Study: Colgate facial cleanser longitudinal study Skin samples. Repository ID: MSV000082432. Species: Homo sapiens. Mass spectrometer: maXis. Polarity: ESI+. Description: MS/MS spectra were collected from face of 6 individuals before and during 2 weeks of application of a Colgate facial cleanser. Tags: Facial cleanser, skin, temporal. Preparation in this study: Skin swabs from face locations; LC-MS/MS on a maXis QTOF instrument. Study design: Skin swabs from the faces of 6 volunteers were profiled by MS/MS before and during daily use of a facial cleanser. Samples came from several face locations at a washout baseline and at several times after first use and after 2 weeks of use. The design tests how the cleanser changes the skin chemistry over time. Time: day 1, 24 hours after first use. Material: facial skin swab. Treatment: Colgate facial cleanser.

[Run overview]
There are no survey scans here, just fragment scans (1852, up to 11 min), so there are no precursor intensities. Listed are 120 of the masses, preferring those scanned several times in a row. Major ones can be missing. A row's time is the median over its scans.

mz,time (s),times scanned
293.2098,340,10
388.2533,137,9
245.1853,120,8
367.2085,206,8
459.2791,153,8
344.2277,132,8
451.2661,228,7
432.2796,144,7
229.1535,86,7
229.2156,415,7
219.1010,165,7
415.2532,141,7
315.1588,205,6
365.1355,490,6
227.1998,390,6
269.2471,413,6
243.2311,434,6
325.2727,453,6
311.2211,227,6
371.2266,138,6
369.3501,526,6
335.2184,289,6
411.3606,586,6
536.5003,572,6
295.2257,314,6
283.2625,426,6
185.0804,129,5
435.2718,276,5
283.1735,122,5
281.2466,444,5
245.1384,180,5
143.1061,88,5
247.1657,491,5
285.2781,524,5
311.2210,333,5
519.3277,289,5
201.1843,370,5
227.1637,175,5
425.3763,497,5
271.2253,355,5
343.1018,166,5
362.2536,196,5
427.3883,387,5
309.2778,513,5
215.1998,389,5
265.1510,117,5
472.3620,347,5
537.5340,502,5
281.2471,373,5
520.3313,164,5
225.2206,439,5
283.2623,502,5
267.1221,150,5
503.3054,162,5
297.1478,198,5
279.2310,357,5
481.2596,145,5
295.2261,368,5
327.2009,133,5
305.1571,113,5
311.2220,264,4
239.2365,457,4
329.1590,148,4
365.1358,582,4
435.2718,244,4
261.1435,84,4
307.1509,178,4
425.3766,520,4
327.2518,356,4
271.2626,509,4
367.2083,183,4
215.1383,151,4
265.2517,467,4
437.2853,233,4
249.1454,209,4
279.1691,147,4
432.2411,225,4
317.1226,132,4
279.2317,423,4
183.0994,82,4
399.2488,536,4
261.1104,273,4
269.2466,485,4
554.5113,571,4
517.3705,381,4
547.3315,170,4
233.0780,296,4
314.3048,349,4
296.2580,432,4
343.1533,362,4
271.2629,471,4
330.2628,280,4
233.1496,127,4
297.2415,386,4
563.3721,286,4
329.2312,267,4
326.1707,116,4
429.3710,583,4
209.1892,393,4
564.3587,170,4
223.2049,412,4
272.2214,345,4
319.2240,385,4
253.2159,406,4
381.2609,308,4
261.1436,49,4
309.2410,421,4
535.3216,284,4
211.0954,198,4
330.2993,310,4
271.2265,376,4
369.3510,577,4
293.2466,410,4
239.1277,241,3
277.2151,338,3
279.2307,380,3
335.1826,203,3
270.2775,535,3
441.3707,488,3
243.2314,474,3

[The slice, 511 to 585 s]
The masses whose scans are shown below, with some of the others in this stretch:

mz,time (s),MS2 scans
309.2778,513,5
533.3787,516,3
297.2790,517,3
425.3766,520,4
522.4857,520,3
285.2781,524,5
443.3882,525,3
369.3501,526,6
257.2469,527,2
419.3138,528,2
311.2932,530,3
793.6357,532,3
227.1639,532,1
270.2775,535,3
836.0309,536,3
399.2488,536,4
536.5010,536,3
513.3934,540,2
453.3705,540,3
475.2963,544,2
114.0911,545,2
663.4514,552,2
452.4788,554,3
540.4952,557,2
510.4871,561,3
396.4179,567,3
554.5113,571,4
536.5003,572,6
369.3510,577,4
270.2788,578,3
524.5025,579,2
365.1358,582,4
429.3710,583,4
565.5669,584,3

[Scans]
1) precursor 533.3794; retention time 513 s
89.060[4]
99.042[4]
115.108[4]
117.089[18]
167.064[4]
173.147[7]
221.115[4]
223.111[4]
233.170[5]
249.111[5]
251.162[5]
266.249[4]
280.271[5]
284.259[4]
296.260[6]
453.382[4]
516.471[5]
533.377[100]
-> Fragments with one fitting formula: 89.060 C4H9O2+. Often a marker: 89.060 (polyethylene glycol unit); isomers are possible. No confident formula. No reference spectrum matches.

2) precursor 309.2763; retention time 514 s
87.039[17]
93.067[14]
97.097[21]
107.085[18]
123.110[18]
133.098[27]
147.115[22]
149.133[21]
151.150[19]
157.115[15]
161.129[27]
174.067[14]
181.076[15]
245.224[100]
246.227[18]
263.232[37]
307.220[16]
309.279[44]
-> Fragments: 245.224 C18H29+, 149.133 C11H17+, 107.085 C8H11+. Probably FA 18:2 ethyl ester, C20H36O2, as [M+H]+. Some main peaks are unassigned, so the spectrum may be mixed.

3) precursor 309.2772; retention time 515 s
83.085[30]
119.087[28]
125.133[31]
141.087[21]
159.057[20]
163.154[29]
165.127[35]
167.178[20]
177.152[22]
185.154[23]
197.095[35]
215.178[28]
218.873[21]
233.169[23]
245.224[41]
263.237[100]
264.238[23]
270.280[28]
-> Mass differences fit C2H6O to 263.237. Assigned ions: 263.237 C18H31O+, 245.224 C18H29+, 165.127 C11H17O+. Probably FA 18:2 ethyl ester, C20H36O2, as [M+H]+.

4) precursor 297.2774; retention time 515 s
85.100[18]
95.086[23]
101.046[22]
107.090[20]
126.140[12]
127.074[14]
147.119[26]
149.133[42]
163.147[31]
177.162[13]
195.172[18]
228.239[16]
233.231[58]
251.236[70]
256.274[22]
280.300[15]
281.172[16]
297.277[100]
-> Mass differences fit C2H6O to 251.236. Assigned ions: 251.236 C17H31O+, 163.147 C12H19+, 149.133 C11H17+, 127.074 C7H11O2+, 95.086 C7H11+, 85.100 C6H13+. Probably FA 17:1 ethyl ester, C19H36O2, as [M+H]+.

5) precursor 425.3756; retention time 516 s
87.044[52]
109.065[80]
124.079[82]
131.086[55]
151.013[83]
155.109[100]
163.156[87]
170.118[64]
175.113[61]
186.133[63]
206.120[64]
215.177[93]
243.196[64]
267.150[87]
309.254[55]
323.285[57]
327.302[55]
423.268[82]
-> The ion is C30H49O+. A better scan would help confirm this.

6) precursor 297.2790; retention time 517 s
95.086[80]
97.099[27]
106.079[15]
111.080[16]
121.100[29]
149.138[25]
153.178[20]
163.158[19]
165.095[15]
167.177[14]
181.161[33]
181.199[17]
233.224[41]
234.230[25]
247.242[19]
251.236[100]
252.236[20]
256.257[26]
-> Mass differences fit C2H6O to 251.236. Ranked ion formulas (unconfirmed): C19H37O2+, score 0.62. The first would be C19H36O2 as [M+H]+. If C19H37O2+: peaks explained: 251.236 C17H31O+, 233.224 C17H29+, 95.086 C7H11+. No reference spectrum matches.

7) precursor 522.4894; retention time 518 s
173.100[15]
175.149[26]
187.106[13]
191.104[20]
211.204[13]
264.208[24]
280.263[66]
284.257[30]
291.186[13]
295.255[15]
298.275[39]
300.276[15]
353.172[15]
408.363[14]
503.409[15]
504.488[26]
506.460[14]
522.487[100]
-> Ion formula probably C33H64NO3+. A better scan would help confirm this.

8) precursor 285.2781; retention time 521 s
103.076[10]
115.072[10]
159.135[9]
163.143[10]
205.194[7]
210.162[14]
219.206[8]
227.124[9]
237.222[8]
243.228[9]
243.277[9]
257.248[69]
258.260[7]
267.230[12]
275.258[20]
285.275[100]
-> Mass differences fit C2H4 to 257.248. Fragments with one fitting formula: 103.076 C5H11O2+. Ranked ion formulas (unconfirmed): C18H37O2+, score 0.28. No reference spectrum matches.

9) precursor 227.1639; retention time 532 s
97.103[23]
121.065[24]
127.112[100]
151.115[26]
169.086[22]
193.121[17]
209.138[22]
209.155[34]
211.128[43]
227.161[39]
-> Assigned product ions: 209.155 C13H21O2+, 127.112 C8H15O+. The ion is C13H23O3+.
Chance of each structure for C13H22O3 [M+H]+: 5-oxooctan-4-yl pent-4-enoate, C=CCCC(=O)OC(CCC)C(=O)CCC 0.26 | 6,6-dimethyl-2,5,10-undecanetrione, CC(=O)CCCC(C)(C)C(=O)CCC(C)=O 0.20 | 4-(2,2-dimethylpropanoyl)-4-(3-methylbutyl)oxetan-2-one, CC(C)CCC1(C(=O)C(C)(C)C)CC(=O)O1 0.05 | not listed 0.49

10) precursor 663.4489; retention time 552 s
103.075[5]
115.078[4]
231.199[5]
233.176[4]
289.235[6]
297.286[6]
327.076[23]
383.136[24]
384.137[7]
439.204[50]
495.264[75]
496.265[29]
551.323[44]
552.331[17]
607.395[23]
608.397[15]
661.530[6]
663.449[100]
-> The precursor loses C4H8 (butene) to 607.395. C42H63O4P, [M+H]+: Tris(2,4-di-tert-butylphenyl)phosphate or an isomer (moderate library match). CC(C)(C)c1ccc(OP(=O)(Oc2ccc(C(C)(C)C)cc2C(C)(C)C)Oc2ccc(C(C)(C)C)cc2C(C)(C)C)c(C(C)(C)C)c1. Class: Organic acids and derivatives / Organic phosphoric acids and derivatives.

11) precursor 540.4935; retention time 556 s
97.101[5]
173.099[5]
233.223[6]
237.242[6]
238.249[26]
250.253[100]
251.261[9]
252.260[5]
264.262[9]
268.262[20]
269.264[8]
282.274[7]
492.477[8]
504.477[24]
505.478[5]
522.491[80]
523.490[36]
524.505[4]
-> Assigned product ions: 522.491 C33H64NO3+, 504.477 C33H62NO2+, 492.477 C32H62NO2+, 268.262 C17H34NO+, 250.253 C17H32N+, 97.101 C7H13+. The ion is C33H66NO4+.

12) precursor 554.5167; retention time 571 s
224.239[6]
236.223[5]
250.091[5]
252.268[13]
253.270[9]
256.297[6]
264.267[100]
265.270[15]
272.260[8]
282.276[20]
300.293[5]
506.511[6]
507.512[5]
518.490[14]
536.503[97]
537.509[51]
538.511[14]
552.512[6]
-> Peaks explained: 536.503 C34H66NO3+, 264.267 C18H34N+. Ion C34H68NO4+, likely [M+H]+ of C34H67NO4; structure open. Likely class: Organooxygen compounds.

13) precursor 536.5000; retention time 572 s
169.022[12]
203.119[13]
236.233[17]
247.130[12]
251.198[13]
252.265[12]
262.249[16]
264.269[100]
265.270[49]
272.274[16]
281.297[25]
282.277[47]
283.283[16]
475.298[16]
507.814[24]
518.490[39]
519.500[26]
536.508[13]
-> Comes out with scan 12, and the two masses fit one molecule, C34H67NO4, as [M+H]+ there and [M+H-H2O]+ here. Without that clue: Assigned ions: 282.277 C18H36NO+, 264.269 C18H34N+. ceramide; Cer 18:1;O2/16:1; C34H65NO3; [M+H]+.

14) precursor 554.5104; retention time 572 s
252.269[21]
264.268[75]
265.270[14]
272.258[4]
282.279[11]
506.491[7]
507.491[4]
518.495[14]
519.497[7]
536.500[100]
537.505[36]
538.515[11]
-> Assigned product ions: 536.500 C34H66NO3+, 518.495 C34H64NO2+, 506.491 C33H64NO2+, 282.279 C18H36NO+, 264.268 C18H34N+, 252.269 C17H34N+. Ion C34H68NO4+, likely [M+H]+ of C34H67NO4; structure open. Likely class: Organooxygen compounds.

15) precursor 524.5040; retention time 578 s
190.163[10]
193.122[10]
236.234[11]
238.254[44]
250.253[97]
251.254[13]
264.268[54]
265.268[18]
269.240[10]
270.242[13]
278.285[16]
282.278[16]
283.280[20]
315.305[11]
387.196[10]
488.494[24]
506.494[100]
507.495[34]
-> Lipid: Cer 33:1;O2 (C33H65NO3, [M+H]+). Sum composition; the individual chains are not resolved.

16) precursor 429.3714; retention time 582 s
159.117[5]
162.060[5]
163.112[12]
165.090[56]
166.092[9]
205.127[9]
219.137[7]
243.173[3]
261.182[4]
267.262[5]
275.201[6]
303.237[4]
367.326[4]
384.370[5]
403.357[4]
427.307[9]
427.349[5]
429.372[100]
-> Peaks explained: 165.090 C10H13O2+, 163.112 C11H15O+. The ion is C29H49O2+.

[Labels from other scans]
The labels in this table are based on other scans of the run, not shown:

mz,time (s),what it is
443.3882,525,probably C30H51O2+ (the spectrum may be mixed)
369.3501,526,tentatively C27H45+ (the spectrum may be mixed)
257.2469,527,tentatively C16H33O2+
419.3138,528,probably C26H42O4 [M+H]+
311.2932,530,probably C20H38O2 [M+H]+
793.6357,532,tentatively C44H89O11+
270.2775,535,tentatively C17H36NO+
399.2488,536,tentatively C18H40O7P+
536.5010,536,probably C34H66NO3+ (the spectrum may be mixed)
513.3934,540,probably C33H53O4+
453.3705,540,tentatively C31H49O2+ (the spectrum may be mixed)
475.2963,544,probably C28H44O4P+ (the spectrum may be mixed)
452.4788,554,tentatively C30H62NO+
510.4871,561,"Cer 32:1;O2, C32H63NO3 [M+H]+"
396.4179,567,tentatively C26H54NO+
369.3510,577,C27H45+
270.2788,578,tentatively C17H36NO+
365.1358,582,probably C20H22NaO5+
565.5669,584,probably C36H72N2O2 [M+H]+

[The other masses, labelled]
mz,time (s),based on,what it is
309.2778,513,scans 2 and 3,"likely FA 18:2 ethyl ester, C20H36O2 [M+H]+ (the spectrum may be mixed)"
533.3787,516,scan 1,unlabelled
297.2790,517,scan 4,"likely FA 17:1 ethyl ester, C19H36O2 [M+H]+"
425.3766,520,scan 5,probably C30H49O+
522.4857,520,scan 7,tentatively C33H64NO3+
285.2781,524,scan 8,unlabelled
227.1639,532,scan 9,C13H23O3+
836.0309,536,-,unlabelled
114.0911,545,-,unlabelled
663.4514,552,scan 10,"tentatively Tris(2,4-di-tert-butylphenyl)phosphate or an isomer, C42H63O4P [M+H]+, usually a lab contaminant"
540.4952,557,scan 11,C33H66NO4+
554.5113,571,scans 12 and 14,probably C34H67NO4 [M+H]+
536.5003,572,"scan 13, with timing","Cer 18:1;O2/16:1, C34H65NO3 [M+H]+, though it may just be [M+H-H2O]+ of the molecule that gives 554.5113 (C34H67NO4)"
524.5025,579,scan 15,"Cer 33:1;O2, C33H65NO3 [M+H]+"
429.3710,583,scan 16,C29H49O2+